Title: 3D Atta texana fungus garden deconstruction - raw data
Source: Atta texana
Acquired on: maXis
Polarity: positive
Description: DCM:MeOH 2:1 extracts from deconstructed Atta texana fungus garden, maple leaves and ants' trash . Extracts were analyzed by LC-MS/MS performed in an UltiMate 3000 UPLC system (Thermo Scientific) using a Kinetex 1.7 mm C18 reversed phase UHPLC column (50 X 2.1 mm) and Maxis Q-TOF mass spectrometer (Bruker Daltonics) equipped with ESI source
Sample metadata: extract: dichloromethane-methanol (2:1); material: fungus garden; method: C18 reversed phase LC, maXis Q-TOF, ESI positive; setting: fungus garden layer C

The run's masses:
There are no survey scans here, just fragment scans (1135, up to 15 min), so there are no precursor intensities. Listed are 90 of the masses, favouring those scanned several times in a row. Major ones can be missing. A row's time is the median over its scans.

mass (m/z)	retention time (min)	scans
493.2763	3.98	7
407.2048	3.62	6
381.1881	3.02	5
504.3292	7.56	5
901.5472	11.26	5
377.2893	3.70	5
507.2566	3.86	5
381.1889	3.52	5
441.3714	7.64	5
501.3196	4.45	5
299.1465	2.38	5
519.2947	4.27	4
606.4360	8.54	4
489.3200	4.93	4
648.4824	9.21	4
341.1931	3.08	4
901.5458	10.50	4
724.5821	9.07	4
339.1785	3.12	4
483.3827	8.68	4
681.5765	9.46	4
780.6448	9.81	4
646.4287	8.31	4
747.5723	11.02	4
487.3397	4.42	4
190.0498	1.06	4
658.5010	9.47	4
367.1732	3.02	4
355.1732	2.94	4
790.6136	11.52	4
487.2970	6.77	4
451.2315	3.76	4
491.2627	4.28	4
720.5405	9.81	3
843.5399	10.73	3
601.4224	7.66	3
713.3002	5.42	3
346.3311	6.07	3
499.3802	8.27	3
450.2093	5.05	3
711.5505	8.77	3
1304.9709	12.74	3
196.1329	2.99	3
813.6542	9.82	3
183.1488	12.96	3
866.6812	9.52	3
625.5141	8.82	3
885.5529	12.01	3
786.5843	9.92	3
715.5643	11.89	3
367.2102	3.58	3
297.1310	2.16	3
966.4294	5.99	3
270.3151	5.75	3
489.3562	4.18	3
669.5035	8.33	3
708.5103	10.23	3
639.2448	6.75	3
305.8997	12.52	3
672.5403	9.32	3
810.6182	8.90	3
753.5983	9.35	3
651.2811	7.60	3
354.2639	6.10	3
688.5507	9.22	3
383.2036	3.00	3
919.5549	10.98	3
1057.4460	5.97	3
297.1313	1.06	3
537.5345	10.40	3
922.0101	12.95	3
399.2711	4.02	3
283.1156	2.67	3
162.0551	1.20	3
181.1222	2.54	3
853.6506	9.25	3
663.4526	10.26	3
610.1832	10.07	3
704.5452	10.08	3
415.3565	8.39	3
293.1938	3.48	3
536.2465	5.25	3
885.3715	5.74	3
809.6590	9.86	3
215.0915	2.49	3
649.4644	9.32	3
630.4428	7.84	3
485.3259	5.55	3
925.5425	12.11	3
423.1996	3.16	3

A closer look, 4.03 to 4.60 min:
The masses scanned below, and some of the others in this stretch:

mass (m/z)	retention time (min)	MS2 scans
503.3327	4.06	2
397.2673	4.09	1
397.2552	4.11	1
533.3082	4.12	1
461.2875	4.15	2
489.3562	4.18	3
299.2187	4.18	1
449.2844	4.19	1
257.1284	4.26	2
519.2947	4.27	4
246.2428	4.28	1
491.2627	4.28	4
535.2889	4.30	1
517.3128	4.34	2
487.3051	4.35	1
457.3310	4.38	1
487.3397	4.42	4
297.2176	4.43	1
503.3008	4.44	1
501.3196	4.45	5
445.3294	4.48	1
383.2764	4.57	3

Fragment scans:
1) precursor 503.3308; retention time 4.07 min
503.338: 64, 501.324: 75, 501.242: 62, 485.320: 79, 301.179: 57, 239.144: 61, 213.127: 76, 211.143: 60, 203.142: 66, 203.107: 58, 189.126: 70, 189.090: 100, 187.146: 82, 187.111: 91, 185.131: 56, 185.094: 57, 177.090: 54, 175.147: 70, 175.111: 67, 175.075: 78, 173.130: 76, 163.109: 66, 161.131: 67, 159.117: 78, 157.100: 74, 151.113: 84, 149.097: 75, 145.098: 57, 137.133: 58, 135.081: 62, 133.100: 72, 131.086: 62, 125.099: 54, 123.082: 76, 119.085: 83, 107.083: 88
Best ion formula, uncertain: C28H48NaO6+. This scan alone may not settle the call.
Peaks: 119.085 = C9H11+; 131.086 = C10H11+; 135.081 = C9H11O+; 157.100 = C12H13+; 159.117 = C12H15+; 163.109 = C9H16NaO+; 175.075 = C11H11O2+; 175.111 = C12H15O+; 175.147 = C13H19+; 177.090 = C11H13O2+; 185.094 = C11H14NaO+; 187.111 = C13H15O+; 189.090 = C12H13O2+; 189.126 = C11H18NaO+; 203.107 = C13H15O2+; 203.142 = C14H19O+; 213.127 = C15H17O+; 239.144 = C17H19O+; 503.338 = C28H48NaO6+ precursor

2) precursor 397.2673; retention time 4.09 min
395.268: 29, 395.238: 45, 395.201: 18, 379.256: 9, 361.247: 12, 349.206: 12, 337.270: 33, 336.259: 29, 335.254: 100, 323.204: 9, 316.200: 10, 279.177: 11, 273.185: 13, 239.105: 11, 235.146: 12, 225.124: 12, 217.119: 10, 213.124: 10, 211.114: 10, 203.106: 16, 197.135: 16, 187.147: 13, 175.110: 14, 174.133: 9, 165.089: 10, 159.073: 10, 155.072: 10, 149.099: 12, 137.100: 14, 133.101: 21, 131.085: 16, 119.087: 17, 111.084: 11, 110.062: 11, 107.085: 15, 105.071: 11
Neutral losses: 2 H2O to 361.247. By mass alone: 133.101 C10H13+, 131.085 C10H11+. Formula: undetermined. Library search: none.

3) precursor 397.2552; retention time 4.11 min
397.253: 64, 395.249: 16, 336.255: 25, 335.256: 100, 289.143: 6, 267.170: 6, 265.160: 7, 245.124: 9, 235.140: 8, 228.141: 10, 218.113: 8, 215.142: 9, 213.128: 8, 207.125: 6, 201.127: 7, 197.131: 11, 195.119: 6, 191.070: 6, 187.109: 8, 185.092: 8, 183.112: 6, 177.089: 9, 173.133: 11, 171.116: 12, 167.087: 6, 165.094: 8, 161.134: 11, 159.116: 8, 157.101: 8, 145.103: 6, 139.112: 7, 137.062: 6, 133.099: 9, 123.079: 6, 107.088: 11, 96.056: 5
By mass alone: 173.133 C13H17+, 171.116 C13H15+, 159.116 C12H15+, 157.101 C12H13+, 139.112 C9H15O+. Formula: undetermined. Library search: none.

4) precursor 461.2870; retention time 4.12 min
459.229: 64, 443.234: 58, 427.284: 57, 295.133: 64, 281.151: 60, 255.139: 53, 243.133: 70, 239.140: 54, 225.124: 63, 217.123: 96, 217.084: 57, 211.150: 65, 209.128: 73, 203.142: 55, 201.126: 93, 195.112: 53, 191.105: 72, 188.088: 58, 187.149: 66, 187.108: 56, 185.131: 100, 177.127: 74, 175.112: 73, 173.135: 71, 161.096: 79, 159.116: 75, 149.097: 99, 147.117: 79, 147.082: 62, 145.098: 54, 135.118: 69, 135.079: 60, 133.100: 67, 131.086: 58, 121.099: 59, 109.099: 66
Best ion formula, uncertain: C27H41O6+. This scan alone may not settle the call.

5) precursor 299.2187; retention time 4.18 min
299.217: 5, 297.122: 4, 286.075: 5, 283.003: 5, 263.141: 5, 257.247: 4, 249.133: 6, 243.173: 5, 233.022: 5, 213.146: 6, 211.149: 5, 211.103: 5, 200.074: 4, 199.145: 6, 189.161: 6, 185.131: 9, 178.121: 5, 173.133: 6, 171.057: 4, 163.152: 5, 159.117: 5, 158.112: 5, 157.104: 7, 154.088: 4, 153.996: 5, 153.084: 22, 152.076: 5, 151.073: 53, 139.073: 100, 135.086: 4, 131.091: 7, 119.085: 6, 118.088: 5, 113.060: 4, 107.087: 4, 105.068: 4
Likely formula C13H26N6O2 ([M+H]+, ion C13H27N6O2+). This scan alone may not settle the call.
Peaks: 113.060 = C6H9O2+; 119.085 = C9H11+; 213.146 = C8H17N6O+; 299.217 = C13H27N6O2+ precursor
Possible structures for C13H26N6O2 [M+H]+ (probability): 2-N,4-N-bis(butoxymethyl)-1,3,5-triazine-2,4,6-triamine, CCCCOCNc1nc(N)nc(NCOCCCC)n1 38%; 2-N,2-N-bis(butoxymethyl)-1,3,5-triazine-2,4,6-triamine, CCCCOCN(COCCCC)c1nc(N)nc(N)n1 20%; not listed 42%

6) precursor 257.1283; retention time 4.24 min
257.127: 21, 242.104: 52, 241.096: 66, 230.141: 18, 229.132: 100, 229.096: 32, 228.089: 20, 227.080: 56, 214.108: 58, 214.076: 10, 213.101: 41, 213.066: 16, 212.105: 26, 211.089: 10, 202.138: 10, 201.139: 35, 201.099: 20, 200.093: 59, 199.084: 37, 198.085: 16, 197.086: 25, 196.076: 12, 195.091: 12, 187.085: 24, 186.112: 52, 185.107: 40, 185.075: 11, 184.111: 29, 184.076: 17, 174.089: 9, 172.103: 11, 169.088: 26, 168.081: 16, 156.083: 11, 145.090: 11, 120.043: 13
Best ion formula, uncertain: C15H17N2O2+.
Peaks: 168.081 = C12H10N+; 169.088 = C12H11N+•; 184.076 = C12H10NO+; 184.111 = C13H14N+; 185.107 = C12H13N2+; 195.091 = C13H11N2+; 196.076 = C13H10NO+; 200.093 = C12H12N2O+•; 201.139 = C13H17N2+; 213.066 = C12H9N2O2+; 213.101 = C13H13N2O+; 228.089 = C13H12N2O2+•; 229.096 = C13H13N2O2+; 229.132 = C14H17N2O+; 241.096 = C14H13N2O2+; 242.104 = C14H14N2O2+•; 257.127 = C15H17N2O2+ precursor

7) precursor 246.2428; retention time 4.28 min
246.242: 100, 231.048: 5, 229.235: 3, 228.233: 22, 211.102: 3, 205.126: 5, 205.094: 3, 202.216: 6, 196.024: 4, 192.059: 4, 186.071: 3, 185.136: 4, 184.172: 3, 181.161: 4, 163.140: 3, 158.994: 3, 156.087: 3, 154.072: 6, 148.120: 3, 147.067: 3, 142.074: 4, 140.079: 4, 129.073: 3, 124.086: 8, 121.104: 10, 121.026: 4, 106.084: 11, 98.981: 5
Best ion formula, uncertain: C14H32NO2+.

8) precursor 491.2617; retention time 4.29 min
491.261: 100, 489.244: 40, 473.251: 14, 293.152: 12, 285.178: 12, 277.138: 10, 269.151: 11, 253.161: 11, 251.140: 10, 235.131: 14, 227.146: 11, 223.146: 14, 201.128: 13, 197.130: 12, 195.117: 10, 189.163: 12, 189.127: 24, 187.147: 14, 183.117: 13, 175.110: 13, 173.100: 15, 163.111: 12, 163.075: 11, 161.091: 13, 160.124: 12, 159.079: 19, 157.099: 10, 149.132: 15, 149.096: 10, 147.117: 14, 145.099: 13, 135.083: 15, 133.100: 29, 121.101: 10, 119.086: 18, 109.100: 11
Best ion formula, uncertain: C27H39O8+. This scan alone may not settle the call.

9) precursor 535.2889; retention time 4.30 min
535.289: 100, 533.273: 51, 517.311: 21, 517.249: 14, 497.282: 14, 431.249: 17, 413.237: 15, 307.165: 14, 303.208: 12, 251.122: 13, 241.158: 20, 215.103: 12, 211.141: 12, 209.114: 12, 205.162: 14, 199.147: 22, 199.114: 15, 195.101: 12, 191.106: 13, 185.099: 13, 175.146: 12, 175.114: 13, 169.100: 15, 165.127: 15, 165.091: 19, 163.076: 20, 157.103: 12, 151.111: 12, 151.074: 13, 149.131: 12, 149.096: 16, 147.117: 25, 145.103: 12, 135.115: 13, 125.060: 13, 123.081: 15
Best ion formula, uncertain: C29H43O9+.

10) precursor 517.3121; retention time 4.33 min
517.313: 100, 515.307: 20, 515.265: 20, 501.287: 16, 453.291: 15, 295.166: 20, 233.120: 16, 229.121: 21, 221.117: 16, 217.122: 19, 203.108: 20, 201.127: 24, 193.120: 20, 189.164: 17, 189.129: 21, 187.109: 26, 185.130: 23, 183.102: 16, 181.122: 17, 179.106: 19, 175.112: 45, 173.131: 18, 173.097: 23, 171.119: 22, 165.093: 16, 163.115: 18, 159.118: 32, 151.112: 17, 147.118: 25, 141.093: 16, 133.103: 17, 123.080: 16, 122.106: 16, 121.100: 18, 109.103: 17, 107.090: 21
Best ion formula, uncertain: C28H46NaO7+.

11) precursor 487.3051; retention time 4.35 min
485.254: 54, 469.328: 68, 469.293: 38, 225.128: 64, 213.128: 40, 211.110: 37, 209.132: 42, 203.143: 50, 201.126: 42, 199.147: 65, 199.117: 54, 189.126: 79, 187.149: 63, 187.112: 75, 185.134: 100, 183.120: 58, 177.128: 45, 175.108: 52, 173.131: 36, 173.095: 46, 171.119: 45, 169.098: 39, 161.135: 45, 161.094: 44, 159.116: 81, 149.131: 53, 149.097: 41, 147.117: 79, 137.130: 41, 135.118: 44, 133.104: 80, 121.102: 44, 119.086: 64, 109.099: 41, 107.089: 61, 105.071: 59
Ion formula C29H43O6+; adduct and structure open.

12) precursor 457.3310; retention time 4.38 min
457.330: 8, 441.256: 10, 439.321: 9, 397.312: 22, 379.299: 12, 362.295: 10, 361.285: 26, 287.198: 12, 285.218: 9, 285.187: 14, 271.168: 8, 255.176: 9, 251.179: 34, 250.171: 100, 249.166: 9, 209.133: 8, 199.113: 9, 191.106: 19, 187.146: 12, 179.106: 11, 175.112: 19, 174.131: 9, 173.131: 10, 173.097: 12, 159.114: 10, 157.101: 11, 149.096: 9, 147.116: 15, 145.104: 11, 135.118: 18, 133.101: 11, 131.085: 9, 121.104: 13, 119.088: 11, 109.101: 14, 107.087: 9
Ion formula C29H45O4+; adduct and structure open. This scan alone may not settle the call.
Peaks: 109.101 = C8H13+; 131.085 = C10H11+; 133.101 = C10H13+; 147.116 = C11H15+; 149.096 = C10H13O+; 157.101 = C12H13+; 173.097 = C12H13O+; 175.112 = C12H15O+; 179.106 = C11H15O2+; 191.106 = C12H15O2+; 209.133 = C16H17+; 250.171 = C19H22+•; 251.179 = C19H23+; 271.168 = C18H23O2+; 379.299 = C27H39O+; 397.312 = C27H41O2+; 439.321 = C29H43O3+; 457.330 = C29H45O4+ precursor
Possible structures for C29H44O4 [M+H]+ (probability): Callystatin A, CCC(C=CC1CC=CC(=O)O1)=CC(C)CC=CC(C)=CC(C)C(=O)C(C)C(O)C(C)CC 42%; not listed 58%

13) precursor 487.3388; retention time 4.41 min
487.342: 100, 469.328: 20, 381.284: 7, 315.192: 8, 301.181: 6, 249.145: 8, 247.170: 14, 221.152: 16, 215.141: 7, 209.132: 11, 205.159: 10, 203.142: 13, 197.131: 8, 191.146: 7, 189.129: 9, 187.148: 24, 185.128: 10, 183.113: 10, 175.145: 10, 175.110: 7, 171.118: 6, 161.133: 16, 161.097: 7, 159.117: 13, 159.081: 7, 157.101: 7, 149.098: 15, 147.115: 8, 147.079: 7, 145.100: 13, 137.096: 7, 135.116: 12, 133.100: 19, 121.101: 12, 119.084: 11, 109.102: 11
Ion formula C30H47O5+; adduct and structure open. This scan alone may not settle the call.

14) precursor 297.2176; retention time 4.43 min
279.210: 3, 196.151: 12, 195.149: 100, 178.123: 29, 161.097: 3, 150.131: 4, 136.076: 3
Likely formula C16H28N2O3 ([M+H]+, ion C16H29N2O3+).
Peaks: 178.123 = C11H16NO+; 195.149 = C11H19N2O+

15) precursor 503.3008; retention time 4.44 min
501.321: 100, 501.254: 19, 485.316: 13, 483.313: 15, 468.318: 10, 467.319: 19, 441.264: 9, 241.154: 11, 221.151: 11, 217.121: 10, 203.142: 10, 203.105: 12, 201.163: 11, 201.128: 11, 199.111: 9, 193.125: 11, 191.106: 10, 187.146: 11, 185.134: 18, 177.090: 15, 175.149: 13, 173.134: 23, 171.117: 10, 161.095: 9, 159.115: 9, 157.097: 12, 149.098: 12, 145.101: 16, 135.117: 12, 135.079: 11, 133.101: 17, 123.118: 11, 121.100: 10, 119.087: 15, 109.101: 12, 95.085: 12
Best ion formula, uncertain: C29H43O7+.

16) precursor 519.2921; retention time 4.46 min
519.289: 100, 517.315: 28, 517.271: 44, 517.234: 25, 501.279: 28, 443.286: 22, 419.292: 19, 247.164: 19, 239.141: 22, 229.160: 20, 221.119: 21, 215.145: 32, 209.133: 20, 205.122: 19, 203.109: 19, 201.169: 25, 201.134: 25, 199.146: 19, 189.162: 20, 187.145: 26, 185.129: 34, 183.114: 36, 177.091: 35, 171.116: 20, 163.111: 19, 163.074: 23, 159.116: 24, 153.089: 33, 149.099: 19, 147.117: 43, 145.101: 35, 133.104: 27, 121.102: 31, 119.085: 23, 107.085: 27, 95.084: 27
Best ion formula, uncertain: C27H44NaO8+.
Peaks: 107.085 = C8H11+; 119.085 = C9H11+; 121.102 = C9H13+; 145.101 = C11H13+; 147.117 = C11H15+; 153.089 = C7H14NaO2+; 163.111 = C11H15O+; 171.116 = C13H15+; 177.091 = C11H13O2+; 205.122 = C13H17O2+; 209.133 = C16H17+; 229.160 = C16H21O+; 239.141 = C15H20NaO+; 519.289 = C27H44NaO8+ precursor

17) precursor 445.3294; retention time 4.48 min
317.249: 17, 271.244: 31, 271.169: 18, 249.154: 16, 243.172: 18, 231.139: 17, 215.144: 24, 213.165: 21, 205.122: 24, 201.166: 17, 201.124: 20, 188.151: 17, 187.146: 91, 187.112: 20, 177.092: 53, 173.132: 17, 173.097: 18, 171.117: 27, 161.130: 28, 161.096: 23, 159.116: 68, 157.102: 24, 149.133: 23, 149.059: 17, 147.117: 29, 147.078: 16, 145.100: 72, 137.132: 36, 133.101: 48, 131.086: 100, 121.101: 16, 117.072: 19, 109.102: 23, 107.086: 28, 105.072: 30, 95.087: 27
Tentatively CCC=CCC=CCC=CCC=CCC=CCCCC(=O)OC(CCCCC)CC(=O)O or a related isomer (C28H44O4, [M+H]+).
Peaks: 107.086 = C8H11+; 109.102 = C8H13+; 121.101 = C9H13+; 131.086 = C10H11+; 133.101 = C10H13+; 137.132 = C10H17+; 145.100 = C11H13+; 147.117 = C11H15+; 149.059 = C9H9O2+; 149.133 = C11H17+; 159.116 = C12H15+; 161.096 = C11H13O+; 171.117 = C13H15+; 173.097 = C12H13O+; 173.132 = C13H17+; 187.112 = C13H15O+; 205.122 = C13H17O2+; 215.144 = C15H19O+; 231.139 = C15H19O2+; 271.169 = C18H23O2+
Possible structures for C28H44O4 [M+H]+ (probability): CCC=CCC=CCC=CCC=CCC=CCCCC(=O)OC(CCCCC)CC(=O)O 13%; CCC=CCC=CCC=CCC=CCC=CCCCCCC(=O)OC(CCC)CC(=O)O 13%; not listed 74%

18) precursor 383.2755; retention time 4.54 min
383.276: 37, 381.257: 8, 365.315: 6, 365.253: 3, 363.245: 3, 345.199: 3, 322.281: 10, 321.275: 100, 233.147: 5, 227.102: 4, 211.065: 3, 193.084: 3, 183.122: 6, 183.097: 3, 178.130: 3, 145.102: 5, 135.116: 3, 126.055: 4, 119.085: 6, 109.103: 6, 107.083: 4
Best ion formula, uncertain: C20H40NaO5+. This ion alone may not settle the call.
Peaks: 119.085 = C9H11+; 145.102 = C11H13+; 321.275 = C19H38NaO2+; 383.276 = C20H40NaO5+ precursor

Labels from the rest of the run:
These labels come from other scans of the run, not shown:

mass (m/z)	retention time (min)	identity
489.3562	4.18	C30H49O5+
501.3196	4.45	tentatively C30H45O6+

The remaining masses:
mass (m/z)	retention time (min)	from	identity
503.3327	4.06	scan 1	tentatively C28H48NaO6+
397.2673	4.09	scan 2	not assigned
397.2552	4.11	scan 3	not assigned
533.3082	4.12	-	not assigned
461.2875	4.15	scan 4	tentatively C27H41O6+
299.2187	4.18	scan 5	probably C13H26N6O2 [M+H]+
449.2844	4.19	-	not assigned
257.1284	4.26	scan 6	tentatively C15H17N2O2+
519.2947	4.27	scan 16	tentatively C27H44NaO8+
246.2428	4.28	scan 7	tentatively C14H32NO2+
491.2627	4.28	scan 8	tentatively C27H39O8+
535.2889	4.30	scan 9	tentatively C29H43O9+
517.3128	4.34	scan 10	tentatively C28H46NaO7+
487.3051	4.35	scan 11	probably C29H43O6+
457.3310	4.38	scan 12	probably C29H45O4+
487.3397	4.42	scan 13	probably C30H47O5+
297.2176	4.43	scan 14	probably C16H28N2O3 [M+H]+
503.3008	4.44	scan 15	tentatively C29H43O7+
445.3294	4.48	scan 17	tentatively CCC=CCC=CCC=CCC=CCC=CCCCC(=O)OC(CCCCC)CC(=O)O or an isomer, C28H44O4 [M+H]+
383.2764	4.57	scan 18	tentatively C20H40NaO5+